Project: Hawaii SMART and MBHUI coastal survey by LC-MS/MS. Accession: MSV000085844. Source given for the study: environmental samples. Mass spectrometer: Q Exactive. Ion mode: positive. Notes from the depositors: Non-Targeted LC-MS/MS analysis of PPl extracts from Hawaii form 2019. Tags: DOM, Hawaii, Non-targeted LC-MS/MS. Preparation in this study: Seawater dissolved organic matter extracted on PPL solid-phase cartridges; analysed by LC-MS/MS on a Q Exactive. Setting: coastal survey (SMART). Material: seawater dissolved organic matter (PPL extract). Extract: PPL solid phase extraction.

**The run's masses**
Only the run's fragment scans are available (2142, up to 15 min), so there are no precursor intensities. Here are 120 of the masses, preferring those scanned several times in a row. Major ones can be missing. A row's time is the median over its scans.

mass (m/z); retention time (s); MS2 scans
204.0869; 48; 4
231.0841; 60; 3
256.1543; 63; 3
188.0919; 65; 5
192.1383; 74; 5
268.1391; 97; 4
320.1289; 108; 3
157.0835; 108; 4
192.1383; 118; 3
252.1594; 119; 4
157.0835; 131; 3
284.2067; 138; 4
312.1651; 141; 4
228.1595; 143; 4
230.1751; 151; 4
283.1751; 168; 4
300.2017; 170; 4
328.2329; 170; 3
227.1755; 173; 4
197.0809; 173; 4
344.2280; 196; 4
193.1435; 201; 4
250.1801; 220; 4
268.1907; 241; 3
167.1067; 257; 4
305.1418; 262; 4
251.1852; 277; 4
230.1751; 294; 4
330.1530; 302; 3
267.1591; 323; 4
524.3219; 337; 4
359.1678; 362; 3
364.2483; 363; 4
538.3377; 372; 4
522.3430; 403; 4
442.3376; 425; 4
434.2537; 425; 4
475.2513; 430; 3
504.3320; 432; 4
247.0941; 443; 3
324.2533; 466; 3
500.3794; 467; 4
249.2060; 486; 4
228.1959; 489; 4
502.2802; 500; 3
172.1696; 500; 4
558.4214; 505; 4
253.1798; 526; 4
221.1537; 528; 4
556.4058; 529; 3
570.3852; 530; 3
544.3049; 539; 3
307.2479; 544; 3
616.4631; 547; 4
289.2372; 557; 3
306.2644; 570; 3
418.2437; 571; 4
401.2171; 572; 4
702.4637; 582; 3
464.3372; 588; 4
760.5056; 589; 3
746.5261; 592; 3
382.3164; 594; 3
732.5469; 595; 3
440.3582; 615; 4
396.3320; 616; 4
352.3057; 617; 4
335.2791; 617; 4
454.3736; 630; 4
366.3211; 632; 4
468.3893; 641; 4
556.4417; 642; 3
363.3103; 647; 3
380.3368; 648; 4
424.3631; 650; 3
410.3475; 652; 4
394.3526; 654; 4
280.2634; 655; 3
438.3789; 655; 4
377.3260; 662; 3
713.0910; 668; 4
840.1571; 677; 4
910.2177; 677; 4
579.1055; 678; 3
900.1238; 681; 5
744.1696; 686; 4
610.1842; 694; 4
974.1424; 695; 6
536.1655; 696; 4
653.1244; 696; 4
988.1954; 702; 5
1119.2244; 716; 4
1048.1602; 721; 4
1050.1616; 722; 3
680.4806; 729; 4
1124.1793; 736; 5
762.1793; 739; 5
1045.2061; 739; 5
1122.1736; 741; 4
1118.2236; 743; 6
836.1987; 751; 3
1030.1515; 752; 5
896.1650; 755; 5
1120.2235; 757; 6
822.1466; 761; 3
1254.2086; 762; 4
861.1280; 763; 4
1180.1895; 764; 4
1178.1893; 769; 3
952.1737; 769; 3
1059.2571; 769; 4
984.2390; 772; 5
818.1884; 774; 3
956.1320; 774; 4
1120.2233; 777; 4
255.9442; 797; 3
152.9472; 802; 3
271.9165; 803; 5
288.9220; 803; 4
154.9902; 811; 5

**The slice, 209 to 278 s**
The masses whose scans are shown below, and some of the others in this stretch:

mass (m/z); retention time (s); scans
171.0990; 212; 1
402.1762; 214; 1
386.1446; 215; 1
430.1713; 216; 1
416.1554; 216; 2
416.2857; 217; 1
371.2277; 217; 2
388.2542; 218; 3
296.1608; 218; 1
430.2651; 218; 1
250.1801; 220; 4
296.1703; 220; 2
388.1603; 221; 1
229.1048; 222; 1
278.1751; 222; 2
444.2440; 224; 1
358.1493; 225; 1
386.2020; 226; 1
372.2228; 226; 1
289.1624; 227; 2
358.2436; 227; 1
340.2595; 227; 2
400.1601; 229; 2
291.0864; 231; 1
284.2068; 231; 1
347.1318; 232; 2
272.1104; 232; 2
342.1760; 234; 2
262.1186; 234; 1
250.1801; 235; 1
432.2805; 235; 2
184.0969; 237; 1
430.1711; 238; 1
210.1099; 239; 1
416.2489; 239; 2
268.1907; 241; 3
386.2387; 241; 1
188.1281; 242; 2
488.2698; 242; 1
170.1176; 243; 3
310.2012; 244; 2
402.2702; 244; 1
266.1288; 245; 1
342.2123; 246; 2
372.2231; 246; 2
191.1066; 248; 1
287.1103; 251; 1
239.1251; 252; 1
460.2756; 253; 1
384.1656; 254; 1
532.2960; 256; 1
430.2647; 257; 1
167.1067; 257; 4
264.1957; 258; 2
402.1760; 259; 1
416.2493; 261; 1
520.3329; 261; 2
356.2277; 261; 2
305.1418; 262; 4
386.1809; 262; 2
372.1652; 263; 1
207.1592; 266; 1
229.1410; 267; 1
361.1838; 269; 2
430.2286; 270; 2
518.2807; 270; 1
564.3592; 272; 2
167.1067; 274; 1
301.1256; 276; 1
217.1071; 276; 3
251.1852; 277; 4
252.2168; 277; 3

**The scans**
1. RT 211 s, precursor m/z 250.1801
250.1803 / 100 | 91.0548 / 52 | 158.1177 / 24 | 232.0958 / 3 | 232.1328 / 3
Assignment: Ion C15H24NO2+, likely [M]+ of C15H24NO2; structure open.
Candidates, with the chance of each:
0.21 C[N+](C)(CCCCCC(=O)O)Cc1ccccc1 as [M]+ (in silico)
0.03 8-(benzylamino)octanoic acid, O=C(O)CCCCCCCNCc1ccccc1 as [M+H]+
0.76 something else
Peak formulas, by exact mass:
91.0548: C7H7+ (C8H17NO2 lost)
158.1177: C8H16NO2+ (C7H8 lost)
250.1803: C15H24NO2+ precursor

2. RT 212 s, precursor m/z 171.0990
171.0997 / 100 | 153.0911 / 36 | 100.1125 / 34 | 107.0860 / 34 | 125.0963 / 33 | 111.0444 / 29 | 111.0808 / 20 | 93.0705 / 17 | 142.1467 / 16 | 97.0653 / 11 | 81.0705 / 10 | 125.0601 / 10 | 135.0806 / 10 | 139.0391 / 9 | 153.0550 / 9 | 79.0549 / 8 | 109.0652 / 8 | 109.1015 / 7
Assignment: Best ion formula, uncertain: C5H11N6O+. This spectrum alone may not be enough to confirm it.

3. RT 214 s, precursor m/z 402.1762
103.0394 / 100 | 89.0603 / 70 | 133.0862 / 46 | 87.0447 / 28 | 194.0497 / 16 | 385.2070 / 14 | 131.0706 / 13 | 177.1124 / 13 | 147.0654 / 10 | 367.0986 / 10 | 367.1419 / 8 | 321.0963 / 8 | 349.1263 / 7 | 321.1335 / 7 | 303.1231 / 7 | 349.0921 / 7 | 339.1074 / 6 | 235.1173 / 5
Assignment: Best ion formula, uncertain: C18H28NO9+.
Peak formulas, by exact mass:
87.0447: C4H7O2+
89.0603: C4H9O2+
103.0394: C4H7O3+
131.0706: C6H11O3+
133.0862: C6H13O3+
147.0654: C6H11O4+
177.1124: C8H17O4+
235.1173: C10H19O6+ (C8H9NO3 lost)
303.1231: C17H19O5+
321.1335: C17H21O6+
339.1074: C16H19O8+

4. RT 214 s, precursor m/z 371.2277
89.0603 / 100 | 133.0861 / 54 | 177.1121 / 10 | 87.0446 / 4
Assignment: [M+H]+ of C16H34O9; best candidate, uncertain: Octaethylene glycol, OCCOCCOCCOCCOCCOCCOCCOCCO.
Candidates for C16H34O9 [M+H]+, with the chance of each:
0.64 Octaethylene glycol, OCCOCCOCCOCCOCCOCCOCCOCCO
0.36 something else
Peak formulas, by exact mass:
87.0446: C4H7O2+
89.0603: C4H9O2+
133.0861: C6H13O3+
177.1121: C8H17O4+ (C8H18O5 lost)

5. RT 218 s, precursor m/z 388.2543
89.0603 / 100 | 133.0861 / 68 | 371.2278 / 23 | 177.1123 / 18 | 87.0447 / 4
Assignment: Appears at about the same time as scan 4, and together they fit one molecule, C16H34O9, as [M+H]+ there and [M+NH4]+ here. Best structure, with high confidence: Octaethylene glycol, OCCOCCOCCOCCOCCOCCOCCOCCO (C16H34O9, [M+NH4]+).
Candidates for C16H34O9 [M+NH4]+, with the chance of each:
0.91 Octaethylene glycol, OCCOCCOCCOCCOCCOCCOCCOCCO
0.09 something else
Peak formulas, by exact mass:
87.0447: C4H7O2+
89.0603: C4H9O2+ from *CCOCCO
133.0861: C6H13O3+ from *CCOCCOCCO
177.1123: C8H17O4+ from *CCOCCOCCOCCO
371.2278: C16H35O9+ (NH3 lost)

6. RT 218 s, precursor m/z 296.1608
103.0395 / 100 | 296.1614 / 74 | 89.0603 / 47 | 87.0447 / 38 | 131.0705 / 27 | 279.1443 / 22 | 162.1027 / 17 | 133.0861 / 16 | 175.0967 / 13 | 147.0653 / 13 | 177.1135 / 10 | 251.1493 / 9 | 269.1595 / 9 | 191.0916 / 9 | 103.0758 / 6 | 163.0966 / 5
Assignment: Best ion formula, uncertain: C14H22N3O4+. This spectrum alone may not be enough to confirm it.
Peak formulas, by exact mass:
87.0447: C4H7O2+
103.0395: C4H7O3+ (C10H15N3O lost)
103.0758: C5H11O2+ (C9H11N3O2 lost)
131.0705: C6H11O3+ (C8H11N3O lost)
147.0653: C6H11O4+ (C8H11N3 lost)
162.1027: C9H12N3+ (C5H10O4 lost)
163.0966: C7H15O4+ (C7H7N3 lost)
175.0967: C8H15O4+ (C6H7N3 lost)
296.1614: C14H22N3O4+ precursor

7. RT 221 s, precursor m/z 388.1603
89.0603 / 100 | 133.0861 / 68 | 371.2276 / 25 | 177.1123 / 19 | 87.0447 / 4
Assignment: Ion C17H26NO9+, likely [M+NH4]+ of C17H22O9; structure open.
Peak formulas, by exact mass:
87.0447: C4H7O2+
89.0603: C4H9O2+
133.0861: C6H13O3+
177.1123: C8H17O4+

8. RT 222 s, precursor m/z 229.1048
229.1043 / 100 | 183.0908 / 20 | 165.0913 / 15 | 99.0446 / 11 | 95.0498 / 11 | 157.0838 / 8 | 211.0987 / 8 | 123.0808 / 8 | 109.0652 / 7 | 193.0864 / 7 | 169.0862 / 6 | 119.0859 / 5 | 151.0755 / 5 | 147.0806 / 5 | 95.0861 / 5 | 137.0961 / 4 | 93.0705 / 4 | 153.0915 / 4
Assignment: Best ion formula, uncertain: C9H18NaO5+. Another ion of the same compound would help confirm this.
Peak formulas, by exact mass:
93.0705: C7H9+
95.0498: C6H7O+
95.0861: C7H11+
99.0446: C5H7O2+
109.0652: C7H9O+
119.0859: C9H11+
123.0808: C8H11O+
137.0961: C9H13O+
151.0755: C9H11O2+
153.0915: C9H13O2+
157.0838: C6H14NaO3+ (C3H4O2 lost)
169.0862: C9H13O3+
229.1043: C9H18NaO5+ precursor

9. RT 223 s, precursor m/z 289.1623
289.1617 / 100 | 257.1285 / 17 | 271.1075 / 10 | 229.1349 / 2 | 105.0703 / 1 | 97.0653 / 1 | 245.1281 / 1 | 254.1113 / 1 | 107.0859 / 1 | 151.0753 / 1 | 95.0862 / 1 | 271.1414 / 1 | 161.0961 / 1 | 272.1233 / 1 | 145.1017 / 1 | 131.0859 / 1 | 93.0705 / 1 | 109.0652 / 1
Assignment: Composition C12H26NaO6+; not identified further. Another ion of the same compound would help confirm this.

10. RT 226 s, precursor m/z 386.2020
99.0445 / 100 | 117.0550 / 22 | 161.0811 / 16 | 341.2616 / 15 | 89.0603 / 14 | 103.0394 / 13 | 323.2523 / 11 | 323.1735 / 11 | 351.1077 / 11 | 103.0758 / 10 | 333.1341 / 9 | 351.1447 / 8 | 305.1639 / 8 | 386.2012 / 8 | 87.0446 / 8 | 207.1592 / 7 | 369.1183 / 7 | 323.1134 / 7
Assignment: Ion C15H32NO10+, likely [M+NH4]+ of C15H28O10; structure open. Likely class: Carboxylic acids and derivatives.
Peak formulas, by exact mass:
87.0446: C4H7O2+
89.0603: C4H9O2+
99.0445: C5H7O2+
103.0394: C4H7O3+
103.0758: C5H11O2+
117.0550: C5H9O3+
161.0811: C7H13O4+
207.1592: C10H23O4+ (C5H9NO6 lost)
386.2012: C15H32NO10+ precursor

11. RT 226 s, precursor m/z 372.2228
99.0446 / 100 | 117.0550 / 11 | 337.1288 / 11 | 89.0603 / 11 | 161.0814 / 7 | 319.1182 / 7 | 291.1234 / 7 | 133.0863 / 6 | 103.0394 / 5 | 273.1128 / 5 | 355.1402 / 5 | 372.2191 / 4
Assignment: Ion C15H34NO9+, likely [M+NH4]+ of C15H30O9; structure open.
Peak formulas, by exact mass:
89.0603: C4H9O2+
99.0446: C5H7O2+
103.0394: C4H7O3+
117.0550: C5H9O3+
133.0863: C6H13O3+
161.0814: C7H13O4+
372.2191: C15H34NO9+ precursor

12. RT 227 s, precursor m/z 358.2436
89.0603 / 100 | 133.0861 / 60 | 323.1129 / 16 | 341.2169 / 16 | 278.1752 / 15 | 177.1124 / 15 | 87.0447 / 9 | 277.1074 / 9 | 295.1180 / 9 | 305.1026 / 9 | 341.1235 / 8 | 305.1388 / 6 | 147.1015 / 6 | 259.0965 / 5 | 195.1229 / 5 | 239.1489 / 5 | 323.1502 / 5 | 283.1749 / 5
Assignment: Ion C15H36NO8+, likely [M+NH4]+ of C15H32O8; structure open.
Candidates for C15H32O8 [M+NH4]+, with the chance of each:
0.08 COCCOCCOCCOCCOCCOCCOCCO
0.05 OCCCOCCOCCOCCOCCOCCOCCO
0.87 something else
Peak formulas, by exact mass:
87.0447: C4H7O2+
89.0603: C4H9O2+
133.0861: C6H13O3+
147.1015: C7H15O3+
177.1124: C8H17O4+
195.1229: C8H19O5+ (C7H17NO3 lost)
239.1489: C10H23O6+ (C5H13NO2 lost)
283.1749: C12H27O7+ (C3H9NO lost)
341.2169: C15H33O8+ (NH3 lost)

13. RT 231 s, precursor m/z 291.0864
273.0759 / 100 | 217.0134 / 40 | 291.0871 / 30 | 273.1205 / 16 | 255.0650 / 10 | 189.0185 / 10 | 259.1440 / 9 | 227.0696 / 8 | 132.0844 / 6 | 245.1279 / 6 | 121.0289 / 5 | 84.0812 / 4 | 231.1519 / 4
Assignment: Ion C15H15O6+, likely [M+H]+ of C15H14O6; structure open.
Peak formulas, by exact mass:
121.0289: C7H5O2+ (C8H10O4 lost)
255.0650: C15H11O4+ (2 H2O lost)
273.0759: C15H13O5+ (H2O lost)
291.0871: C15H15O6+ precursor

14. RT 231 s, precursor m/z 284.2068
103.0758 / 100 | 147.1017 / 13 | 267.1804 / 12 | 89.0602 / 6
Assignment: Ion C12H30NO6+, likely [M+NH4]+ of C12H26O6; structure open. Likely class: Organooxygen compounds.
Peak formulas, by exact mass:
89.0602: C4H9O2+
103.0758: C5H11O2+
147.1017: C7H15O3+
267.1804: C12H27O6+ (NH3 lost)

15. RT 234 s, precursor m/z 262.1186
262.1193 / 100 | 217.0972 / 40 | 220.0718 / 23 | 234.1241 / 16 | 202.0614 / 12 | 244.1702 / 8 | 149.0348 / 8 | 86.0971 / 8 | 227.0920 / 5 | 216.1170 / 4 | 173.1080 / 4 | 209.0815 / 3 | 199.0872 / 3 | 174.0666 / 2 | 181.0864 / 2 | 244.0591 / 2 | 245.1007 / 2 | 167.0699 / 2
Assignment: Formula C13H15N3O3, ion [M+H]+. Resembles Imazapyr (CC(C)C1(C)N=C(c2ncccc2C(=O)O)NC1=O) but not peak for peak; possibly an isomer.
Peak formulas, by exact mass:
86.0971: C5H12N+ (C8H4N2O3 lost)
149.0348: C7H5N2O2+ (C6H11NO lost)
173.1080: C11H13N2+ (C2H3NO3 lost)
174.0666: C9H8N3O+ (C4H8O2 lost)
199.0872: C12H11N2O+ (CH5NO2 lost)
202.0614: C10H8N3O2+ (C3H8O lost)
217.0972: C12H13N2O2+ (CH3NO lost)
220.0718: C10H10N3O3+ (C3H6 lost)
234.1241: C12H16N3O2+ (CO lost)
262.1193: C13H16N3O3+ precursor

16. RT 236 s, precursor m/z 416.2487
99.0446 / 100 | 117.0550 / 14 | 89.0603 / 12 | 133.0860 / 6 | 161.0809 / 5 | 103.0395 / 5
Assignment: Ion C17H38NO10+, likely [M+NH4]+ of C17H34O10; structure open.
Peak formulas, by exact mass:
89.0603: C4H9O2+
99.0446: C5H7O2+
103.0395: C4H7O3+
117.0550: C5H9O3+
133.0860: C6H13O3+
161.0809: C7H13O4+

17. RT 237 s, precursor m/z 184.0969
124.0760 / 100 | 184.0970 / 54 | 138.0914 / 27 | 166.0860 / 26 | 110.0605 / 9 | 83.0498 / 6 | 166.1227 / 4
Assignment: Composition C9H14NO3+; not identified further.
Peak formulas, by exact mass:
83.0498: C5H7O+ (C4H7NO2 lost)
110.0605: C6H8NO+ (C3H6O2 lost)
124.0760: C7H10NO+ (C2H4O2 lost)
138.0914: C8H12NO+ (CH2O2 lost)
166.0860: C9H12NO2+ (H2O lost)
184.0970: C9H14NO3+ precursor

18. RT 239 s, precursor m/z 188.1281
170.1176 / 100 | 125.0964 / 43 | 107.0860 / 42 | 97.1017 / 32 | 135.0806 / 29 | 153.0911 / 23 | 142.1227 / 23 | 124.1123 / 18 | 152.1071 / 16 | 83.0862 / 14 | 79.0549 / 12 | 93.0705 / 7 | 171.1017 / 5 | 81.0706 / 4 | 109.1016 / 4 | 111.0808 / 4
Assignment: [M+H]+ of C9H17NO3; best candidate, uncertain: 9-amino-9-oxononanoic acid, NC(=O)CCCCCCCC(=O)O.
Candidates for C9H17NO3 [M+H]+, with the chance of each:
0.53 9-amino-9-oxononanoic acid, NC(=O)CCCCCCCC(=O)O
0.07 8-amino-7-oxononanoic acid, CC(N)C(=O)CCCCCC(=O)O
0.05 8-amino-2-methyl-8-oxooctanoic acid, CC(CCCCCC(N)=O)C(=O)O
0.35 something else
Peak formulas, by exact mass:
79.0549: C6H7+
81.0706: C6H9+ (C3H9NO3 lost)
83.0862: C6H11+ (C3H7NO3 lost)
93.0705: C7H9+
97.1017: C7H13+ (C2H5NO3 lost)
107.0860: C8H11+
109.1016: C8H13+ (CH5NO3 lost)
111.0808: C7H11O+ (C2H7NO2 lost)
124.1123: C8H14N+ (CH2O2 + H2O lost)
125.0964: C8H13O+ (CH5NO2 lost)
135.0806: C9H11O+ (2 H2O + NH3 lost)
142.1227: C8H16NO+ (CH2O2 lost)
152.1071: C9H14NO+ (2 H2O lost)
153.0911: C9H13O2+ (H2O + NH3 lost)
170.1176: C9H16NO2+ (H2O lost)
171.1017: C9H15O3+ (NH3 lost)

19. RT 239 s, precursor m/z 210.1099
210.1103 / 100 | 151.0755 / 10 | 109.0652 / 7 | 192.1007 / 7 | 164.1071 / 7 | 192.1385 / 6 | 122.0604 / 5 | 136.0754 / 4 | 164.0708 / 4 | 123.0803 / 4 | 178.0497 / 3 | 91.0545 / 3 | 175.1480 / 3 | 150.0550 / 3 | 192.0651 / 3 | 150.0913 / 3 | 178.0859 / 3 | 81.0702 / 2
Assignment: Appears at about the same time as scan 18, and together they fit one molecule, C9H17NO3, as [M+H]+ there and [M+Na]+ here. The ion is then C9H17NNaO3+.
Peak formulas, by exact mass:
81.0702: C6H9+ (C3H8NNaO3 lost)
91.0545: C7H7+
109.0652: C7H9O+
122.0604: C7H8NO+
123.0803: C8H11O+
136.0754: C8H10NO+
150.0913: C9H12NO+
151.0755: C9H11O2+
192.1007: C9H15NNaO2+ (H2O lost)
210.1103: C9H17NNaO3+ precursor

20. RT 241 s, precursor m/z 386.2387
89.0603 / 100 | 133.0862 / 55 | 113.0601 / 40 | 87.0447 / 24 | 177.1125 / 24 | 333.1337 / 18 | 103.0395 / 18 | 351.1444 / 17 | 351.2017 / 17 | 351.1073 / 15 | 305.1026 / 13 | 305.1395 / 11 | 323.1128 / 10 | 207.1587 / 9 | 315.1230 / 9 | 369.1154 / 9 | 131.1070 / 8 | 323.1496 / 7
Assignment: Ion C16H36NO9+, likely [M+NH4]+ of C16H32O9; structure open.
Peak formulas, by exact mass:
87.0447: C4H7O2+
89.0603: C4H9O2+
103.0395: C4H7O3+
113.0601: C6H9O2+
131.1070: C7H15O2+
133.0862: C6H13O3+
177.1125: C8H17O4+
207.1587: C10H23O4+ (C6H13NO5 lost)
351.2017: C16H31O8+ (H2O + NH3 lost)

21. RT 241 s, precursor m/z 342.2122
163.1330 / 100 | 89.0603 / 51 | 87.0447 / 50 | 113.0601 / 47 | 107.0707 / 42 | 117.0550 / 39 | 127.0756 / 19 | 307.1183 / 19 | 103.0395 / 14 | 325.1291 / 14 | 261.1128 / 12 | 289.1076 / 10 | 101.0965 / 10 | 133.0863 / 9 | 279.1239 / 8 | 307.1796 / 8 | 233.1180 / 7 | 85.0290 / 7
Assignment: Composition C14H32NO8+; not identified further.
Peak formulas, by exact mass:
85.0290: C4H5O2+
87.0447: C4H7O2+
89.0603: C4H9O2+
101.0965: C6H13O+
103.0395: C4H7O3+
107.0707: C4H11O3+
113.0601: C6H9O2+
117.0550: C5H9O3+
127.0756: C7H11O2+
133.0863: C6H13O3+
163.1330: C8H19O3+ (C6H13NO5 lost)

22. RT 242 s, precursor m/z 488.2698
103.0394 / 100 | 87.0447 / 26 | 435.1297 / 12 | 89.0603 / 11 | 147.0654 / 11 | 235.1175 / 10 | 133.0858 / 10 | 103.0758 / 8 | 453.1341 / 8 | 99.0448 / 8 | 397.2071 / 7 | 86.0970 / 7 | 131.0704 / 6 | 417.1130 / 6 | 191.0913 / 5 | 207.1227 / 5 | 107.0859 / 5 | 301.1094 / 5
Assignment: Ion C20H42NO12+, likely [M+NH4]+ of C20H38O12; structure open.
Candidates for C20H38O12 [M+NH4]+, with the chance of each:
0.23 CC(=O)OCCOCCOCCOCCOCCOCCOCCOCCOCC(=O)O
0.13 COC(=O)CCOCCOCCOCCOCCOCCOCCOCCOCC(=O)O
0.05 O=CCOCCOCCOCCOCCOCCOCCOCCOCCOCC(=O)O (in silico)
0.59 something else
Peak formulas, by exact mass:
87.0447: C4H7O2+
89.0603: C4H9O2+
99.0448: C5H7O2+
103.0394: C4H7O3+
103.0758: C5H11O2+
107.0859: C8H11+
131.0704: C6H11O3+
133.0858: C6H13O3+
147.0654: C6H11O4+
191.0913: C8H15O5+
207.1227: C9H19O5+
235.1175: C10H19O6+
397.2071: C17H33O10+ (C3H9NO2 lost)

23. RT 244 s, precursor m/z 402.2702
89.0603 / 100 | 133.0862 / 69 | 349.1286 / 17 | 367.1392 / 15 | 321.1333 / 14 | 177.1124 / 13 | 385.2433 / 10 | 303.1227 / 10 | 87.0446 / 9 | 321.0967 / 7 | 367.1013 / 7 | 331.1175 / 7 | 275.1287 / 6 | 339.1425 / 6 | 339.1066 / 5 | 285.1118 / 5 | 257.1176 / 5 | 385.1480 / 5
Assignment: Ion C17H40NO9+, likely [M+NH4]+ of C17H36O9; structure open. Likely class: Organooxygen compounds.
Peak formulas, by exact mass:
87.0446: C4H7O2+
89.0603: C4H9O2+
133.0862: C6H13O3+
177.1124: C8H17O4+
385.2433: C17H37O9+ (NH3 lost)

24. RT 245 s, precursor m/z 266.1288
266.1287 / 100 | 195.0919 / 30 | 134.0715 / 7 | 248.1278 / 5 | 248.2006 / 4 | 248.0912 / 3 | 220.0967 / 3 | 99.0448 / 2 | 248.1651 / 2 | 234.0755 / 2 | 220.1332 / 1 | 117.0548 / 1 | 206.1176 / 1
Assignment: Best ion formula, uncertain: C16H16N3O+. This spectrum alone may not be enough to confirm it.
Peak formulas, by exact mass:
134.0715: C7H8N3+ (C9H8O lost)
195.0919: C13H11N2+ (C3H5NO lost)
266.1287: C16H16N3O+ precursor

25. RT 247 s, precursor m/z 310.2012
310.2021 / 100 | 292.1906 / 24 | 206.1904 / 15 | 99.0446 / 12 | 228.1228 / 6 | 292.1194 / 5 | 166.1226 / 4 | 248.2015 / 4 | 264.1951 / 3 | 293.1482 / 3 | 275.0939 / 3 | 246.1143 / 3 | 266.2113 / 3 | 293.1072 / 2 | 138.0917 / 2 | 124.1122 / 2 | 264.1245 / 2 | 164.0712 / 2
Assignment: Composition C17H28NO4+; not identified further.
Peak formulas, by exact mass:
99.0446: C5H7O2+
124.1122: C8H14N+ (C9H14O4 lost)
138.0917: C8H12NO+ (C9H16O3 lost)
164.0712: C9H10NO2+ (C8H18O2 lost)
166.1226: C10H16NO+ (C7H12O3 lost)
206.1904: C14H24N+ (C3H4O4 lost)
228.1228: C11H18NO4+ (C6H10 lost)
248.2015: C16H26NO+ (CH2O3 lost)
266.2113: C16H28NO2+ (CO2 lost)
292.1906: C17H26NO3+ (H2O lost)
310.2021: C17H28NO4+ precursor

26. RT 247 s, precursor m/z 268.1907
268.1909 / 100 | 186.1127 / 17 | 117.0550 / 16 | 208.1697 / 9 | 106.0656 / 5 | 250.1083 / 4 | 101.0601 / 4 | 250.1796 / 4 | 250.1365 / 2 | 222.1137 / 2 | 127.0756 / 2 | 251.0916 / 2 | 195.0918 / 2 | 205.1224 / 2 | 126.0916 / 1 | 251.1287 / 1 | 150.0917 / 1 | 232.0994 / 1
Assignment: Composition C15H26NO3+; not identified further.
Peak formulas, by exact mass:
101.0601: C5H9O2+ (C10H17NO lost)
106.0656: C7H8N+ (C8H18O3 lost)
117.0550: C5H9O3+ (C10H17N lost)
126.0916: C7H12NO+ (C8H14O2 lost)
127.0756: C7H11O2+ (C8H15NO lost)
150.0917: C9H12NO+ (C6H14O2 lost)
186.1127: C9H16NO3+ (C6H10 lost)
205.1224: C13H17O2+
208.1697: C13H22NO+ (C2H4O2 lost)
268.1909: C15H26NO3+ precursor

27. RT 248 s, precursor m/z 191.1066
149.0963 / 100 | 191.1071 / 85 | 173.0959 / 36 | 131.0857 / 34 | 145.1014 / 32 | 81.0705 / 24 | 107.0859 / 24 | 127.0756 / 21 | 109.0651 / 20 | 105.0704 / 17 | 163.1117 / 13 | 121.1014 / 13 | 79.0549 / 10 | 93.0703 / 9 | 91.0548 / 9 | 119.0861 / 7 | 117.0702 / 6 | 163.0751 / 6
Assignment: Composition C12H15O2+; not identified further.
Peak formulas, by exact mass:
79.0549: C6H7+ (C6H8O2 lost)
81.0705: C6H9+ (C6H6O2 lost)
91.0548: C7H7+ (C5H8O2 lost)
93.0703: C7H9+ (C5H6O2 lost)
105.0704: C8H9+ (C4H6O2 lost)
107.0859: C8H11+ (C4H4O2 lost)
109.0651: C7H9O+ (C5H6O lost)
117.0702: C9H9+ (C3H6O2 lost)
119.0861: C9H11+ (C3H4O2 lost)
121.1014: C9H13+ (C3H2O2 lost)
127.0756: C7H11O2+ (C5H4 lost)
131.0857: C10H11+ (C2H4O2 lost)
145.1014: C11H13+ (CH2O2 lost)
149.0963: C10H13O+ (C2H2O lost)
163.0751: C10H11O2+ (C2H4 lost)
163.1117: C11H15O+ (CO lost)
173.0959: C12H13O+ (H2O lost)
191.1071: C12H15O2+ precursor

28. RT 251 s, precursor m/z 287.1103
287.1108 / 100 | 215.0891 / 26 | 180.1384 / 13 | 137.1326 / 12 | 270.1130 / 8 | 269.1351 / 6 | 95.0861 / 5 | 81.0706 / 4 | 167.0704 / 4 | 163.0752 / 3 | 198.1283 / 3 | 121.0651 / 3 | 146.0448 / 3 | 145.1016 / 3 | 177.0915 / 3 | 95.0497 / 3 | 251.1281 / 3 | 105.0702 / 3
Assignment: Ion C11H20NaO7+, likely [M+Na]+ of C11H20O7; structure open.
Peak formulas, by exact mass:
81.0706: C6H9+
95.0497: C6H7O+
95.0861: C7H11+ (C4H9NaO7 lost)
105.0702: C8H9+
121.0651: C8H9O+
145.1016: C11H13+
163.0752: C10H11O2+
167.0704: C9H11O3+
215.0891: C8H16NaO5+ (C3H4O2 lost)
287.1108: C11H20NaO7+ precursor

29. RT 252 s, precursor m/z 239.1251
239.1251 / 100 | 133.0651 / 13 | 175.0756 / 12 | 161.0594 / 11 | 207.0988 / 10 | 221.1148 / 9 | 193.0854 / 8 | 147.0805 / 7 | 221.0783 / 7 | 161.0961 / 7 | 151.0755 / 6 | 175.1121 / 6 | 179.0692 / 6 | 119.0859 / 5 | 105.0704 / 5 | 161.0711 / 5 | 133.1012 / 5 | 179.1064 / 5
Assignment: Ion C11H20NaO4+, likely [M+Na]+ of C11H20O4; structure open.
Peak formulas, by exact mass:
105.0704: C8H9+
119.0859: C9H11+
133.0651: C9H9O+
133.1012: C10H13+
147.0805: C10H11O+
151.0755: C9H11O2+
161.0961: C11H13O+
179.0692: C8H12NaO3+ (C3H8O lost)
179.1064: C11H15O2+
207.0988: C10H16NaO3+ (CH4O lost)
221.1148: C11H18NaO3+ (H2O lost)
239.1251: C11H20NaO4+ precursor

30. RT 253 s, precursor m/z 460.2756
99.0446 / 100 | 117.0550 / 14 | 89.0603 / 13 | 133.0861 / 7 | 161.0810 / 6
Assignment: Ion C19H42NO11+, likely [M+NH4]+ of C19H38O11; structure open.
Candidates for C19H38O11 [M+NH4]+, with the chance of each:
0.20 O=C(O)CCOCCOCCOCCOCCOCCOCCOCCOCCO
0.15 O=C(CCOCCOCCOCCOCCO)OCCOCCOCCOCCO (in silico)
0.65 something else
Peak formulas, by exact mass:
89.0603: C4H9O2+
99.0446: C5H7O2+
117.0550: C5H9O3+
133.0861: C6H13O3+
161.0810: C7H13O4+

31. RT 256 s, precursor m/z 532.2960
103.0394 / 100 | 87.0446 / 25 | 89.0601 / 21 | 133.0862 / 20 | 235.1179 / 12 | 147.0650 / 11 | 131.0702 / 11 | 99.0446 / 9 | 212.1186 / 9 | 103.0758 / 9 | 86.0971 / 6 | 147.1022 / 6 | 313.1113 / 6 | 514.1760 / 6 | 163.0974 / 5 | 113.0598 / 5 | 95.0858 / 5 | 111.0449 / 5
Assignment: Ion C22H46NO13+, likely [M+NH4]+ of C22H42O13; structure open.
Candidates for C22H42O13 [M+NH4]+, with the chance of each:
0.10 COC(=O)CCOCCOCCOCCOCCOCCOCCOCCOCCOCC(=O)O
0.10 O=CCOCCOCCOCCOCCOCCOCCOCCOCCOCCOCC(=O)O
0.06 COC(=O)COCCOCCOCCOCCOCCOCCOCCOCCOCC(=O)OC
0.06 CC(=O)OCCOCCOCCOCCOCCOCCOCCOCCOCCOCC(=O)O
0.68 something else
Peak formulas, by exact mass:
87.0446: C4H7O2+
89.0601: C4H9O2+
95.0858: C7H11+
99.0446: C5H7O2+
103.0394: C4H7O3+
103.0758: C5H11O2+
111.0449: C6H7O2+
113.0598: C6H9O2+
131.0702: C6H11O3+
133.0862: C6H13O3+
147.0650: C6H11O4+
147.1022: C7H15O3+
163.0974: C7H15O4+
235.1179: C10H19O6+

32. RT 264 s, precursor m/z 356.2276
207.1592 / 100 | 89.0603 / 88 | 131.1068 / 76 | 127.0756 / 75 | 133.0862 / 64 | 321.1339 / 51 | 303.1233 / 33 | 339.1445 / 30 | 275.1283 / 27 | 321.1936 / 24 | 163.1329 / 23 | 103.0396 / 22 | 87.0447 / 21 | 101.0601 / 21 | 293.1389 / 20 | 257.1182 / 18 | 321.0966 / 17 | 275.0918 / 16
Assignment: Ion C15H34NO8+, likely [M+NH4]+ of C15H30O8; structure open.
Peak formulas, by exact mass:
87.0447: C4H7O2+
89.0603: C4H9O2+
101.0601: C5H9O2+
103.0396: C4H7O3+
127.0756: C7H11O2+
131.1068: C7H15O2+
133.0862: C6H13O3+
163.1329: C8H19O3+ (C7H15NO5 lost)
207.1592: C10H23O4+ (C5H11NO4 lost)

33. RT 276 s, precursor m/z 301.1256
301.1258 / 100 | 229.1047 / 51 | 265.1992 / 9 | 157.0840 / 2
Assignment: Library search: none. Candidate ion formulas, none certain: C18H21O2S+, score 0.63; C12H22NaO7+, score 0.14.

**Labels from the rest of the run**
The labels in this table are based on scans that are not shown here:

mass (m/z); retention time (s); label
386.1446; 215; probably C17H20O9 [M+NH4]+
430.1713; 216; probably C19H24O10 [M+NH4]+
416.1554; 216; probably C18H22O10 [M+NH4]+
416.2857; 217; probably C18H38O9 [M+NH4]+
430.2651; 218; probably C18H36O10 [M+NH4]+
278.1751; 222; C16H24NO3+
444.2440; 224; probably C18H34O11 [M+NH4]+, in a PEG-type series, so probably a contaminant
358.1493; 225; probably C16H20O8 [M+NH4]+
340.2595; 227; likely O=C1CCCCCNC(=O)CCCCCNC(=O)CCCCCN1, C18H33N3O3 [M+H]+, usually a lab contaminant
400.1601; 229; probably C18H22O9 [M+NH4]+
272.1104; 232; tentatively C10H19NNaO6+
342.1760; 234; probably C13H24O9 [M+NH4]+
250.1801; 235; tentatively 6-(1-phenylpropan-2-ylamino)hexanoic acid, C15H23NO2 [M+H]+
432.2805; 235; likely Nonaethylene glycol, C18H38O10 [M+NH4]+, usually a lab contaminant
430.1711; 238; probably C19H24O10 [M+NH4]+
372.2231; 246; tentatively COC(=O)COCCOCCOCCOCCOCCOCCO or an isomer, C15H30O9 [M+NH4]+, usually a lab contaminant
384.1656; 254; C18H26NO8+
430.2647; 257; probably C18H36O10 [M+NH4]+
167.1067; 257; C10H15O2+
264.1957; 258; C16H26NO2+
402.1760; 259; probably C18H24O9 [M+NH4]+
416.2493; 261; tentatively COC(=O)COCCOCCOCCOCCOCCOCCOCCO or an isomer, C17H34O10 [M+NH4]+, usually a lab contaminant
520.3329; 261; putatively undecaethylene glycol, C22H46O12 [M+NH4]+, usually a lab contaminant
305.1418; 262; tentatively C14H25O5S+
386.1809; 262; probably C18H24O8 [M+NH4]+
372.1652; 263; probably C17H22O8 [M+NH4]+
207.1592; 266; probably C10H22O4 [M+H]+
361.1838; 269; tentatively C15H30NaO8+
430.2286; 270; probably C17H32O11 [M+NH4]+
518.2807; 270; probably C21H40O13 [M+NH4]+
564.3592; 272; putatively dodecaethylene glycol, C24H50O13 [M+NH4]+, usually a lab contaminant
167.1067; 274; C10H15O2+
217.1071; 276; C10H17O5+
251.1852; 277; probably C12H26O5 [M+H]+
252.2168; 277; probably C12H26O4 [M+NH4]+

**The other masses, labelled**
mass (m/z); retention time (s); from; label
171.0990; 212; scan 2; tentatively C5H11N6O+
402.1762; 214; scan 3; tentatively C18H28NO9+
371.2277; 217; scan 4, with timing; probably [M+H]+ of the molecule that gives 388.2542 (Octaethylene glycol), usually a lab contaminant
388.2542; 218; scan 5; Octaethylene glycol, C16H34O9 [M+NH4]+, usually a lab contaminant
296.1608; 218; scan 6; tentatively C14H22N3O4+
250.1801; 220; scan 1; probably C15H24NO2 [M]+
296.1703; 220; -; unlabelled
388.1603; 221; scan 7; probably C17H22O9 [M+NH4]+
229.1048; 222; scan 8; tentatively C9H18NaO5+
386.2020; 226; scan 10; probably C15H28O10 [M+NH4]+
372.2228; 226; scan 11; probably C15H30O9 [M+NH4]+, in a PEG-type series, so probably a contaminant
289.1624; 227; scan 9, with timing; probably [M+Na]+ of the molecule that gives 284.2068 (C12H26O6)
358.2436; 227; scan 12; probably C15H32O8 [M+NH4]+
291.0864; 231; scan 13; probably C15H14O6 [M+H]+
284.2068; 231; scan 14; probably C12H26O6 [M+NH4]+
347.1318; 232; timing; probably [M+Na]+ of the molecule that gives 342.1760 (C13H24O9)
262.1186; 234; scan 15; tentatively Imazapyr or an isomer, C13H15N3O3 [M+H]+
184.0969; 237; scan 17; C9H14NO3+
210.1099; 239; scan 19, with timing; probably [M+Na]+ of the molecule that gives 188.1281 (tentatively 9-amino-9-oxononanoic acid)
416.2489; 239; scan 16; probably C17H34O10 [M+NH4]+, in a PEG-type series, so probably a contaminant
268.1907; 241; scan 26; C15H26NO3+
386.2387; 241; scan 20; probably C16H32O9 [M+NH4]+
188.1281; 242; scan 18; tentatively 9-amino-9-oxononanoic acid, C9H17NO3 [M+H]+
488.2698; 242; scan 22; probably C20H38O12 [M+NH4]+, in a PEG-type series, so probably a contaminant
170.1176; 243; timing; probably [M+H-H2O]+ of the molecule that gives 188.1281 (tentatively 9-amino-9-oxononanoic acid)
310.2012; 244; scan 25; C17H28NO4+
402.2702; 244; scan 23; probably C17H36O9 [M+NH4]+
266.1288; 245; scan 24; tentatively C16H16N3O+
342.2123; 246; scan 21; C14H32NO8+
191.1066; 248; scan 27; C12H15O2+
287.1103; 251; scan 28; probably C11H20O7 [M+Na]+
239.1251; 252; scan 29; probably C11H20O4 [M+Na]+
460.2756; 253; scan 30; probably C19H38O11 [M+NH4]+, in a PEG-type series, so probably a contaminant
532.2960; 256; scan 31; probably C22H42O13 [M+NH4]+, in a PEG-type series, so probably a contaminant
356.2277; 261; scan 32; probably C15H30O8 [M+NH4]+
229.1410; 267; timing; probably [M+Na]+ of the molecule that gives 207.1592 (C10H22O4)
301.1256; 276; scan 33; unlabelled

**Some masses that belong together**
- At 218 s, 2 masses probably come from one molecule, Octaethylene glycol (C16H34O9), usually a lab contaminant: 388.2542 [M+NH4]+ and 371.2277 [M+H]+.
- At 231 s, 2 masses probably come from one molecule, C12H26O6: 284.2068 [M+NH4]+ and 289.1624 [M+Na]+.
- At 234 s, 2 masses probably come from one molecule, C13H24O9: 342.1760 [M+NH4]+ and 347.1318 [M+Na]+.
- At 242 s, 3 masses probably come from one molecule, tentatively 9-amino-9-oxononanoic acid (C9H17NO3): 188.1281 [M+H]+, 210.1099 [M+Na]+ and 170.1176 [M+H-H2O]+.
- At 266 s, 2 masses probably come from one molecule, C10H22O4: 207.1592 [M+H]+ and 229.1410 [M+Na]+.